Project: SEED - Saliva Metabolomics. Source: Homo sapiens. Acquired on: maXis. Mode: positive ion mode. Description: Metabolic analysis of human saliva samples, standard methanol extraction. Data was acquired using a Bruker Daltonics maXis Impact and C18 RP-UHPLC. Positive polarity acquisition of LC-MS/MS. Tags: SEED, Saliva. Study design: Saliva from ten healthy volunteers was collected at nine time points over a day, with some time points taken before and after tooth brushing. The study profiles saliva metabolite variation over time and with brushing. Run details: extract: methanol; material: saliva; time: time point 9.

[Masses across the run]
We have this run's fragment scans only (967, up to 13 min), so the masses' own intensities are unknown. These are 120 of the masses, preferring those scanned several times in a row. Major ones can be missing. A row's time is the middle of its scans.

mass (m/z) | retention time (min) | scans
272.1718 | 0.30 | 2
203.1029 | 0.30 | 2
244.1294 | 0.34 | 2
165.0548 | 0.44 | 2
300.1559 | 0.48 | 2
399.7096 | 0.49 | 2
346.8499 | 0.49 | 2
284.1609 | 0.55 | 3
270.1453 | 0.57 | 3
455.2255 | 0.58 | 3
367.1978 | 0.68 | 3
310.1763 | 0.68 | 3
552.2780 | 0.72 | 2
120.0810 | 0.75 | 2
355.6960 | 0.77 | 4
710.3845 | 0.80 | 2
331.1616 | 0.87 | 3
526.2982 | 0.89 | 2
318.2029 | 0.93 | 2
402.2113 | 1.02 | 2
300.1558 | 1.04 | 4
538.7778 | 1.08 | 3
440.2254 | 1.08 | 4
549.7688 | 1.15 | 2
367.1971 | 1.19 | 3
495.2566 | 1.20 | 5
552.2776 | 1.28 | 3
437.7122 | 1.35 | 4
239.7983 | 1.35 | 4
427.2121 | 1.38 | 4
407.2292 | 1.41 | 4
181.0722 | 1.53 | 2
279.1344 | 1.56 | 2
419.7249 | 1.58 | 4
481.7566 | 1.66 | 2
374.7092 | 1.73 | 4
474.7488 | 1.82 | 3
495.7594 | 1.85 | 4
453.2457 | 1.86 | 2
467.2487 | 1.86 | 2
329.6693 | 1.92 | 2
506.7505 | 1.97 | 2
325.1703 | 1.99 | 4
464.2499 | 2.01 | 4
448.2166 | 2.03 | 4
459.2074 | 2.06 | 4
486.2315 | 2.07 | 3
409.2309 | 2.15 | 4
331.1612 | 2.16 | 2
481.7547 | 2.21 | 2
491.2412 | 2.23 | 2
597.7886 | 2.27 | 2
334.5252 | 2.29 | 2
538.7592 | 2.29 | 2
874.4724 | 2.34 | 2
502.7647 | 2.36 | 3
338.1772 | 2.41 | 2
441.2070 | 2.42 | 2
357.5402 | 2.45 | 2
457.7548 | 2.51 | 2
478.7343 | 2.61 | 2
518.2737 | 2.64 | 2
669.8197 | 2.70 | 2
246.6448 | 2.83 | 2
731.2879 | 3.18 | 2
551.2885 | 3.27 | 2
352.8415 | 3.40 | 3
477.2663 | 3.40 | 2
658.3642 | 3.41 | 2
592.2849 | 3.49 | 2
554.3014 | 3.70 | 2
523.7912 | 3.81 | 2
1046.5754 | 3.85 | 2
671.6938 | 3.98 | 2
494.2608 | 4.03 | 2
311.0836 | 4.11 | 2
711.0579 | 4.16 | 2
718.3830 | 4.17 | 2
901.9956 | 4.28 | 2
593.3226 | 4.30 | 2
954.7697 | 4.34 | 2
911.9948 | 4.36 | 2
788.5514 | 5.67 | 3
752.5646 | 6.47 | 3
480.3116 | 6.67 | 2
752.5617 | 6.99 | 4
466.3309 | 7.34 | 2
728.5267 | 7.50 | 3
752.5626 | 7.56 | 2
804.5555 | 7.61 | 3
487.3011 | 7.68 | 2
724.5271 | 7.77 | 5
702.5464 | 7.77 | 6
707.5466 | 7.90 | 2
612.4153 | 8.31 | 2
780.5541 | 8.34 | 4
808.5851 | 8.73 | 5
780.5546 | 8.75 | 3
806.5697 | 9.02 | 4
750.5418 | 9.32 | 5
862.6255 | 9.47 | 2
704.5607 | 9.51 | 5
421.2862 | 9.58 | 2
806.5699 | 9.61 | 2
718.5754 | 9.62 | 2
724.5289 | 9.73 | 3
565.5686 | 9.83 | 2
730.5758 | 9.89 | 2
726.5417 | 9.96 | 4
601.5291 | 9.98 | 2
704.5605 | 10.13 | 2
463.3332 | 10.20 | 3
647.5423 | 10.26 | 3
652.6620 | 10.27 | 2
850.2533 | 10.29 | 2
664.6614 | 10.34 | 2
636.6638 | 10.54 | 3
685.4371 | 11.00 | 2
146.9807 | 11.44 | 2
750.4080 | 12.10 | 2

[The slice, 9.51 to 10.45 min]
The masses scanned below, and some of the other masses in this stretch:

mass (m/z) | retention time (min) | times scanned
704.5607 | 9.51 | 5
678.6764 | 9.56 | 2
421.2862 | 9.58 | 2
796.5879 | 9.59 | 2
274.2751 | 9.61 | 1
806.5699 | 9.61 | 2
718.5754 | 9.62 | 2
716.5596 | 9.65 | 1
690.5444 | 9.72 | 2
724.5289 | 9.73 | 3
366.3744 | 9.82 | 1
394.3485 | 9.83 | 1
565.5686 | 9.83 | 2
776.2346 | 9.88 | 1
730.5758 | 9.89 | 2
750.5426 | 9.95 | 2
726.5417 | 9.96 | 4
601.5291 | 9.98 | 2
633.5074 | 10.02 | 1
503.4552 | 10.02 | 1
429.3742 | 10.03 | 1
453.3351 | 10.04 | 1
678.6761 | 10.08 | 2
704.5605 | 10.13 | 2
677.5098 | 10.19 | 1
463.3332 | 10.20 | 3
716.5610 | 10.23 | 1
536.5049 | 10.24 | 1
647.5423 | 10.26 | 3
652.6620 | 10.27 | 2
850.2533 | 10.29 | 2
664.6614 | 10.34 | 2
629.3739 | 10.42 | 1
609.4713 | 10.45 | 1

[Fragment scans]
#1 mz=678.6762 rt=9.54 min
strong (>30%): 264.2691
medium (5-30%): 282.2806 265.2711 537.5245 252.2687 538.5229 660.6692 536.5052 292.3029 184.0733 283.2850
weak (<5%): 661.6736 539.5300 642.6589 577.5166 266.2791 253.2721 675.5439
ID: Fragments are those of a ceramide. Mass fits Cer 18:1;O2/26:0, C44H87NO3, as [M+H]+. Double-bond positions are not determined.
Peaks: 660.6692 C44H86NO2+ (loss of H2O); 538.5229 C34H68NO3+ (loss of C10H20); 537.5245 C35H69O3+ (loss of C9H19N); 536.5052 C34H66NO3+ (loss of C10H22); 292.3029 C20H38N+; 282.2806 C18H36NO+; 264.2691 C18H34N+; 252.2687 C17H34N+

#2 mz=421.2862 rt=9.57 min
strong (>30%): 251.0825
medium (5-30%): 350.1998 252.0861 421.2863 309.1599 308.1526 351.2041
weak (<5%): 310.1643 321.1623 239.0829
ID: C27H37N2O2+; most likely C27H36N2O2 as [M+H]+. No structure assigned. Estimated probability 0.99. Class: Anthracenes.
Peaks: 421.2863 precursor; 350.1998 C22H26N2O2+•; 309.1599 C19H21N2O2+ (loss of C8H16); 308.1526 C19H20N2O2+•; 251.0825 C15H11N2O2+ (loss of C12H26)
Chance of each structure for C27H36N2O2 [M+H]+: 1-(2-ethylhexylamino)-4-(pentylamino)anthracene-9,10-dione, CCCCCNc1ccc(NCC(CC)CCCC)c2c1C(=O)c1ccccc1C2=O, p=10%; CCCCCCCCNc1ccc(NCCCCC)c2c1C(=O)c1ccccc1C2=O (in silico), p=9%; CCCCC(CC)CNc1ccc(NCCC(C)C)c2c1C(=O)c1ccccc1C2=O, p=9%; something else, p=72%

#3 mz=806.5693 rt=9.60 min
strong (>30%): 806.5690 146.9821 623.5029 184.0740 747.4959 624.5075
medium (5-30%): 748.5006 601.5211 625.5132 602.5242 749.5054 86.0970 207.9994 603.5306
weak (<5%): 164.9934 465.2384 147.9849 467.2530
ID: Tentative composition C44H82NNaO8P+. Estimated probability 0.74. Class: Glycerophospholipids.
Peaks: 806.5690 precursor; 748.5006 C41H74NaO8P+•; 747.4959 C41H73NaO8P+ (loss of C3H9N); 207.9994 C3H8NNaO6P+; 164.9934 C2H7NaO5P+; 146.9821 C2H5NaO4P+; 86.0970 C5H12N+

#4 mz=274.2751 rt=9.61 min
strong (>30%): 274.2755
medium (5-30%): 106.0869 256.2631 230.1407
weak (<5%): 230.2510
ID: C16H36NO2+; most likely C16H35NO2 as [M+H]+. No structure assigned. Estimated probability 0.77.
Peaks: 274.2755 precursor; 256.2631 C16H34NO+ (loss of H2O); 106.0869 C4H12NO2+ (loss of C12H24)
Chance of each structure: Lauryldiethanolamine, CCCCCCCCCCCCN(CCO)CCO as [M+H]+, p=32%; Palmitic acid, CCCCCCCCCCCCCCCC(=O)O as [M+NH4]+, p=13%; something else, p=55%

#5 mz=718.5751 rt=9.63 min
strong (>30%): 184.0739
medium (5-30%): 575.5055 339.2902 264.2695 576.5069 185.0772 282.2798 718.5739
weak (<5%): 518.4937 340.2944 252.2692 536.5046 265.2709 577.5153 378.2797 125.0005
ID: Lipid: PC O-32:1 (C40H80NO7P, [M+H]+). Only the total of carbons and double bonds is known.
Peaks: 718.5739 precursor; 575.5055 C37H67O4+; 518.4937 C34H64NO2+; 339.2902 C21H39O3+; 282.2798 C18H36NO+; 264.2695 C18H34N+; 184.0739 C5H15NO4P+

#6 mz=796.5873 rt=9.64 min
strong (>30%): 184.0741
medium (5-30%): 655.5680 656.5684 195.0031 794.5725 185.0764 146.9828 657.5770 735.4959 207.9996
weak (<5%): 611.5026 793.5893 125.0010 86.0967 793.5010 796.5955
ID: Ion formula C45H83NO8P+; adduct and structure open. Estimated probability 1.00.
Peaks: 796.5955 precursor; 655.5680 C43H75O4+ (loss of C2H8NO4P); 184.0741 C5H15NO4P+

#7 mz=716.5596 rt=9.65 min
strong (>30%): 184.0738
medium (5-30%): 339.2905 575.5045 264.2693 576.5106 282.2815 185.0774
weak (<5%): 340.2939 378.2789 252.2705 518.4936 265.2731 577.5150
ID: [M+H]+ of PC O-32:2, C40H78NO7P (rule-based lipid annotation).
Peaks: 575.5045 C37H67O4+; 339.2905 C21H39O3+; 282.2815 C18H36NO+; 264.2693 C18H34N+; 184.0738 C5H15NO4P+

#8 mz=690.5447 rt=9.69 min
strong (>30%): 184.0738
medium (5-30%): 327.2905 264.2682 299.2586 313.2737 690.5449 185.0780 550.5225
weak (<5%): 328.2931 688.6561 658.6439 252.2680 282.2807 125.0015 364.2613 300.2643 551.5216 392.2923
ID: [M+H]+ of PC O-30:1, C38H76NO7P (rule-based lipid annotation). Only the total of carbons and double bonds is known.
Peaks: 690.5449 precursor; 550.5225 C35H68NO3+ (loss of C3H9O4P); 327.2905 C20H39O3+; 313.2737 C19H37O3+; 299.2586 C18H35O3+; 264.2682 C18H34N+; 184.0738 C5H15NO4P+

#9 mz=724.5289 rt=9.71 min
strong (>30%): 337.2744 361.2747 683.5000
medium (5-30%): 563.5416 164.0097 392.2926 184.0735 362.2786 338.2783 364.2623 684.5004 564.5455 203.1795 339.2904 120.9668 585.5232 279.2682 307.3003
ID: Ion formula C41H75NO7P+; adduct and structure open. Estimated probability 1.00. Class: Glycerophospholipids.
Peaks: 683.5000 C39H72O7P+ (loss of C2H3N); 585.5232 C39H69O3+ (loss of C2H6NO4P); 563.5416 C37H71O3+ (loss of C4H4NO4P); 392.2926 C20H43NO4P+; 361.2747 C23H37O3+; 339.2904 C21H39O3+; 337.2744 C21H37O3+; 307.3003 C21H39O+; 279.2682 C19H35O+; 203.1795 C15H23+; 184.0735 C5H15NO4P+

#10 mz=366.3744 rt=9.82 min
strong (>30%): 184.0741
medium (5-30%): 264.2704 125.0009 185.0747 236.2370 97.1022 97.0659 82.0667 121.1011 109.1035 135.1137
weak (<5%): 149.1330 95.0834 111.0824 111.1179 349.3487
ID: Small ions: 97.1022 C7H13+, 97.0659 C6H9O+. No confident formula. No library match.

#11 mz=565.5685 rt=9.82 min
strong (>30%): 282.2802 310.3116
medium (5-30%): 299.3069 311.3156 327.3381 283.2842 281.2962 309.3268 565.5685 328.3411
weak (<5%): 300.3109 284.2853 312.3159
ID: [M+H]+ of C36H72N2O2; probably N-[2-(hexadecanoylamino)ethyl]octadecanamide, CCCCCCCCCCCCCCCCCC(=O)NCCNC(=O)CCCCCCCCCCCCCCC or a near isomer. Estimated probability 0.73. Class: Fatty Acyls.
Peaks: 565.5685 precursor; 327.3381 C20H43N2O+; 310.3116 C20H40NO+; 309.3268 C20H41N2+; 299.3069 C18H39N2O+; 282.2802 C18H36NO+; 281.2962 C18H37N2+

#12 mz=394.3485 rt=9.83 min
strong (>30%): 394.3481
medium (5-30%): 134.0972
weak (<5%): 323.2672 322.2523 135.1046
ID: Likely DODPA, CC(C)(C)CC(C)(C)c1ccc(Nc2ccc(C(C)(C)CC(C)(C)C)cc2)cc1 (C28H43N, [M+H]+). Estimated probability 0.71. Class: Benzene and substituted derivatives.
Peaks: 394.3481 precursor; 322.2523 C23H32N+ from *C(C)(C)c1ccc(Nc2ccc(C(C)(C)CC(C)(C)C)cc2)cc1; 134.0972 C9H12N+
Chance of each structure for C28H43N [M+H]+: DODPA, CC(C)(C)CC(C)(C)c1ccc(Nc2ccc(C(C)(C)CC(C)(C)C)cc2)cc1, p=71%; CCCCCC(C)(C)c1ccc(Nc2ccc(C(C)(C)CCCCC)cc2)cc1, p=12%; CCC(C)(C)C(C)(C)c1ccc(Nc2ccc(C(C)(C)C(C)(C)CC)cc2)cc1, p=4%; something else, p=13%

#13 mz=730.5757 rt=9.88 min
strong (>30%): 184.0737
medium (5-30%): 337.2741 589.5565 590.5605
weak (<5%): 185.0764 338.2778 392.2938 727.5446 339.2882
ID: Ion formula C41H81NO7P+; adduct and structure open. Estimated probability 0.99. Class: Glycerophospholipids.
Peaks: 589.5565 C39H73O3+ (loss of C2H8NO4P); 337.2741 C21H37O3+; 184.0737 C5H15NO4P+

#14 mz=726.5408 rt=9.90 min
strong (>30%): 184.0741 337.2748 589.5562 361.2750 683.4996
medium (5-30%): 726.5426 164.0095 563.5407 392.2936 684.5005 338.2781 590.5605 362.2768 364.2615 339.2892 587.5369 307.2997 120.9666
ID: Tentative composition C39H78NNaO7P+. Estimated probability 0.63.
Peaks: 726.5426 precursor; 683.4996 C37H73NaO7P+ (loss of C2H5N); 589.5562 C37H74NaO3+ (loss of C2H4NO4P); 587.5369 C37H72NaO3+ (loss of C2H6NO4P); 164.0095 C2H8NNaO4P+

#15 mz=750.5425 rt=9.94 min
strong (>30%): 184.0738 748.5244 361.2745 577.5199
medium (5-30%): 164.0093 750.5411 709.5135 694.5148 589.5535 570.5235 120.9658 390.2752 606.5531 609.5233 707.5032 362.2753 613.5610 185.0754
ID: Tentative composition C43H77NO7P+. Estimated probability 0.59.
Peaks: 750.5411 precursor; 707.5032 C41H72O7P+ (loss of C2H5N); 694.5148 C40H73NO6P+ (loss of C3H4O); 613.5610 C41H73O3+ (loss of C2H4NO4P); 577.5199 C37H69O4+ (loss of C6H8NO3P); 390.2752 C20H41NO4P+; 361.2745 C23H37O3+; 184.0738 C5H15NO4P+

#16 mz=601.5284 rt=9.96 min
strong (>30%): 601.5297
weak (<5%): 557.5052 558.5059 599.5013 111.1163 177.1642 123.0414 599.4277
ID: Reads as inorganic or metal-containing ion. Estimated probability 0.80.

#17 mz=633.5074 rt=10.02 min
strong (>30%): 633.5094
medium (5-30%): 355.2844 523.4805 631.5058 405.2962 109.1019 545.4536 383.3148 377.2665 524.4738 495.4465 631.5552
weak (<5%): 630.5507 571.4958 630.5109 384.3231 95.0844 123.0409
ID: Tentative composition C37H70NaO6+.
Peaks: 633.5094 precursor; 571.4958 C34H67O6+ (loss of C3H3Na); 545.4536 C33H62NaO4+ (loss of C4H8O2); 495.4465 C31H59O4+ (loss of C6H11NaO2); 405.2962 C23H42NaO4+; 377.2665 C21H38NaO4+; 123.0409 C5H8NaO2+; 109.1019 C8H13+

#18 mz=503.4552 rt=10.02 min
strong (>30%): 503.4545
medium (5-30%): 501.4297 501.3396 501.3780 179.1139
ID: Tentative composition C30H60N2NaO2+. Another ion of the same compound would help confirm this.

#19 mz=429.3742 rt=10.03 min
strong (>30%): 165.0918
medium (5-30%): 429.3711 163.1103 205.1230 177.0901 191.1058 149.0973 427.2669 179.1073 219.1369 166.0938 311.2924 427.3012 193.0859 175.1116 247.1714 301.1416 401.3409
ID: Ion formula C29H49O2+; adduct and structure open. Estimated probability 0.98. Class: Prenol lipids.
Peaks: 429.3711 precursor; 401.3409 C27H45O2+ (loss of C2H4); 247.1714 C16H23O2+ (loss of C13H26); 205.1230 C13H17O2+; 191.1058 C12H15O2+; 179.1073 C11H15O2+; 175.1116 C12H15O+; 165.0918 C10H13O2+; 149.0973 C10H13O+
Chance of each structure for C29H48O2 [M+H]+: Cc1c(C)c2c(c(C)c1O)CCC(C)(C=CCC(C)CCCC(C)CCCC(C)C)O2, p=26%; something else, p=74%

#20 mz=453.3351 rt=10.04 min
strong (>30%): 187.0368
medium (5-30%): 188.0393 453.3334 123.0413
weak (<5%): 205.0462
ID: Tentative composition C28H46NaO3+. Estimated probability 0.58.
Peaks: 453.3334 precursor; 187.0368 C9H8NaO3+; 123.0413 C5H8NaO2+
Chance of each structure for C28H46O3 [M+Na]+: Cc1c(O)cc2c(c1C=O)OC(C)(CCCC(C)CCCC(C)CCCC(C)C)CC2, p=11%; Cc1cc(O)c(C=O)c2c1OC(C)(CCCC(C)CCCC(C)CCCC(C)C)CC2, p=10%; CC(=O)c1c(O)ccc2c1OC(C)(CCCC(C)CCCC(C)CCCC(C)C)CC2, p=6%; CC(=O)c1cc2c(cc1O)OC(C)(CCCC(C)CCCC(C)CCCC(C)C)CC2, p=4%; something else, p=69%

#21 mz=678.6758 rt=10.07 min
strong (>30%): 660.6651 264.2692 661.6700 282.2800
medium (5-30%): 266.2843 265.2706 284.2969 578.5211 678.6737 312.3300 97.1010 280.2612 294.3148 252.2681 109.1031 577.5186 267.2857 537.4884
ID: Level 3: Cer 18:1;O2/26:0 | C44H87NO3 | [M+H]+. Double-bond positions are not determined.
Peaks: 678.6737 precursor; 660.6651 C44H86NO2+ (loss of H2O); 294.3148 C20H40N+; 284.2969 C18H38NO+; 282.2800 C18H36NO+; 266.2843 C18H36N+; 264.2692 C18H34N+; 252.2681 C17H34N+; 97.1010 C7H13+

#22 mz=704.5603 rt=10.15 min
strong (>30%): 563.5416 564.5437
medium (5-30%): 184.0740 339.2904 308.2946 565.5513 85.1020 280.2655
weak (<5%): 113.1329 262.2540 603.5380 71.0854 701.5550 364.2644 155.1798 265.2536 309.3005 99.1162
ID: Ion formula C39H79NO7P+; adduct and structure open. Estimated probability 0.99. Class: Glycerophospholipids.
Peaks: 603.5380 C39H71O4+; 563.5416 C37H71O3+ (loss of C2H8NO4P); 339.2904 C21H39O3+; 308.2946 C20H38NO+; 280.2655 C18H34NO+; 262.2540 C18H32N+; 184.0740 C5H15NO4P+; 113.1329 C8H17+; 85.1020 C6H13+

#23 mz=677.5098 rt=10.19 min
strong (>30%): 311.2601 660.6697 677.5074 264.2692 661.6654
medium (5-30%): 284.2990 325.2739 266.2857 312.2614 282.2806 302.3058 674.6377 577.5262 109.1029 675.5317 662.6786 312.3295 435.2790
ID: C37H70N2NaO7+; most likely C37H70N2O7 as [M+Na]+. No structure assigned. Estimated probability 0.90. Class: Carboxylic acids and derivatives. This scan alone may not settle the call.
Peaks: 677.5074 precursor; 577.5262 C34H70N2NaO3+ (loss of C3O4); 312.3295 C20H42NO+; 311.2601 C19H35O3+; 302.3058 C18H40NO2+; 282.2806 C18H36NO+; 266.2857 C18H36N+; 109.1029 C8H13+
Chance of each structure for C37H70N2O7 [M+Na]+: CC(C)CCCCCCCCCCCC(=O)OC(CCCCCCCCCCCC(C)C)CC(=O)NCC(=O)NC(CO)C(=O)O, p=39%; NAGlySer 15:0/17:0, CCCCCCCCCCCCCCC(=O)OC(CCCCCCCC)CCCCCCCC(=O)NCC(=O)NC(CO)C(=O)O, p=6%; CCCC(C)CCCCCCCCCC(CC(=O)NCC(=O)NC(CO)C(=O)O)OC(=O)CCCCCCCCCCCC(C)C, p=4%; something else, p=51%

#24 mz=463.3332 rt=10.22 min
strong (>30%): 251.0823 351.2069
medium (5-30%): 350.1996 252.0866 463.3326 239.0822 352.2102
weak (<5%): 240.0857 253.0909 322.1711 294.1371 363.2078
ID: [M+H]+ of C30H42N2O2; a weak lead is 1,4-bis(octylamino)anthracene-9,10-dione, CCCCCCCCNc1ccc(NCCCCCCCC)c2c1C(=O)c1ccccc1C2=O or something close to it. Estimated probability 0.52. Class: Anthracenes.
Peaks: 463.3326 precursor; 351.2069 C22H27N2O2+ (loss of C8H16); 350.1996 C22H26N2O2+•; 251.0823 C15H11N2O2+; 239.0822 C14H11N2O2+
Chance of each structure for C30H42N2O2 [M+H]+: 1,4-bis(octylamino)anthracene-9,10-dione, CCCCCCCCNc1ccc(NCCCCCCCC)c2c1C(=O)c1ccccc1C2=O, p=26%; 1,4-bis(2-ethylhexylamino)anthracene-9,10-dione, CCCCC(CC)CNc1ccc(NCC(CC)CCCC)c2c1C(=O)c1ccccc1C2=O, p=26%; something else, p=48%

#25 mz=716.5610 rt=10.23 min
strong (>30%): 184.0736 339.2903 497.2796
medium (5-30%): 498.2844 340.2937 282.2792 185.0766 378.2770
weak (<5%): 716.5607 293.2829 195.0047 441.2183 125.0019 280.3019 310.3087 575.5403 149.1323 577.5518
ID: Lipid: PC O-32:2 (C40H78NO7P, [M+H]+). Sum composition; the individual chains are not resolved.
Peaks: 716.5607 precursor; 378.2770 C19H41NO4P+; 339.2903 C21H39O3+; 293.2829 C20H37O+; 282.2792 C18H36NO+; 195.0047 C5H8O6P+; 184.0736 C5H15NO4P+

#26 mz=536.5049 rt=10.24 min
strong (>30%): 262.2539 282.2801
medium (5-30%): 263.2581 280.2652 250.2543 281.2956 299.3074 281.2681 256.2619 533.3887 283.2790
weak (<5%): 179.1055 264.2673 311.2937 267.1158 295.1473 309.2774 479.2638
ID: Tentatively the lipid Cer 34:2;O2 (C34H65NO3, [M+H]+). Estimated probability 0.53.
Peaks: 311.2937 C20H39O2+; 282.2801 C18H36NO+; 280.2652 C18H34NO+; 262.2539 C18H32N+; 250.2543 C17H32N+

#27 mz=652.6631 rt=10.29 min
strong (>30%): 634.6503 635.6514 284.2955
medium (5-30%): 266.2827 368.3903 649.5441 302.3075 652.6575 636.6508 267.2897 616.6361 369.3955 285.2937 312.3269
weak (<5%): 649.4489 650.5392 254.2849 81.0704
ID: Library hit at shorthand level: Cer 42:0;O2 | C42H85NO3 | [M+H]+. Belongs to ceramide.
Peaks: 652.6575 precursor; 634.6503 C42H84NO2+ (loss of H2O); 368.3903 C24H50NO+; 312.3269 C20H42NO+; 302.3075 C18H40NO2+; 284.2955 C18H38NO+; 254.2849 C17H36N+

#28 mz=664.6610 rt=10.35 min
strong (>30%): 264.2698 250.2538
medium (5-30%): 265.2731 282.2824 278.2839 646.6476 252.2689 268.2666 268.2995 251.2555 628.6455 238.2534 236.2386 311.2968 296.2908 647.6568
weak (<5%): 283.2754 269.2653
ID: ceramide; Cer 43:1;O2; C43H85NO3; [M+H]+. Only the total of carbons and double bonds is known.
Peaks: 646.6476 C43H84NO2+ (loss of H2O); 628.6455 C43H82NO+ (loss of 2 H2O); 311.2968 C20H39O2+; 282.2824 C18H36NO+; 278.2839 C19H36N+; 268.2995 C18H38N+; 268.2666 C17H34NO+; 264.2698 C18H34N+; 252.2689 C17H34N+; 250.2538 C17H32N+; 238.2534 C16H32N+; 236.2386 C16H30N+

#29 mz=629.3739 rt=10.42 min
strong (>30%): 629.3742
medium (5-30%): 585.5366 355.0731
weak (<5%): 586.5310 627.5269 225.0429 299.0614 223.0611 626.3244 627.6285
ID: Reads as siloxane background ion. This scan alone may not settle the call. Estimated probability 0.93.

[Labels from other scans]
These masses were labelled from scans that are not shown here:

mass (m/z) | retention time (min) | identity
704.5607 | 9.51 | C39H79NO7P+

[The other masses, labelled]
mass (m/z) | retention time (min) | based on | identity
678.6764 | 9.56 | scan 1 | Cer 18:1;O2/26:0, C44H87NO3 [M+H]+
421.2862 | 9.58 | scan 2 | probably C27H36N2O2 [M+H]+
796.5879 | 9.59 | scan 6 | C45H83NO8P+
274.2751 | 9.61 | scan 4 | probably C16H35NO2 [M+H]+
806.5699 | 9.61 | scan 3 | tentatively C44H82NNaO8P+
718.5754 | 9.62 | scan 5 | PC O-32:1, C40H80NO7P [M+H]+
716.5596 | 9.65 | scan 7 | PC O-32:2, C40H78NO7P [M+H]+
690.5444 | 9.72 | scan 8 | PC O-30:1, C38H76NO7P [M+H]+
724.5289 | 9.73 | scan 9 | C41H75NO7P+
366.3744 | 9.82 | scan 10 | no label
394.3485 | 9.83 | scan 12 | likely DODPA, C28H43N [M+H]+, usually a lab contaminant
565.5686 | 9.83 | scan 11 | likely N-[2-(hexadecanoylamino)ethyl]octadecanamide or an isomer, C36H72N2O2 [M+H]+, usually a lab contaminant
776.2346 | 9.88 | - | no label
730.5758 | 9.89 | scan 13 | C41H81NO7P+
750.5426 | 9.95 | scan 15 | tentatively C43H77NO7P+
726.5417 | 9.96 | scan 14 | tentatively C39H78NNaO7P+
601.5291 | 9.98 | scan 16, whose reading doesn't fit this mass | no label
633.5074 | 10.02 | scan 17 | tentatively C37H70NaO6+
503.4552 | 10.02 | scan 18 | tentatively C30H60N2NaO2+
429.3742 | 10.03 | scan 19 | C29H49O2+
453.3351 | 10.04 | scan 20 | tentatively C28H46NaO3+
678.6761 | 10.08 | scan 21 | Cer 18:1;O2/26:0, C44H87NO3 [M+H]+
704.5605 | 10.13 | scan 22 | C39H79NO7P+
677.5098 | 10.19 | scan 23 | probably C37H70N2O7 [M+Na]+
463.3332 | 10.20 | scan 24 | tentatively 1,4-bis(octylamino)anthracene-9,10-dione or an isomer, C30H42N2O2 [M+H]+, usually a lab contaminant
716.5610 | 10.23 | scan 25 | PC O-32:2, C40H78NO7P [M+H]+
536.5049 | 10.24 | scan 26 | tentatively Cer 34:2;O2, C34H65NO3 [M+H]+
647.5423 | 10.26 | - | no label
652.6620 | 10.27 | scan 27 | putatively Cer 42:0;O2, C42H85NO3 [M+H]+
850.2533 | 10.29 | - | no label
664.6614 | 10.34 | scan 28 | Cer 43:1;O2, C43H85NO3 [M+H]+
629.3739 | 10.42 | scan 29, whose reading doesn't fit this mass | no label
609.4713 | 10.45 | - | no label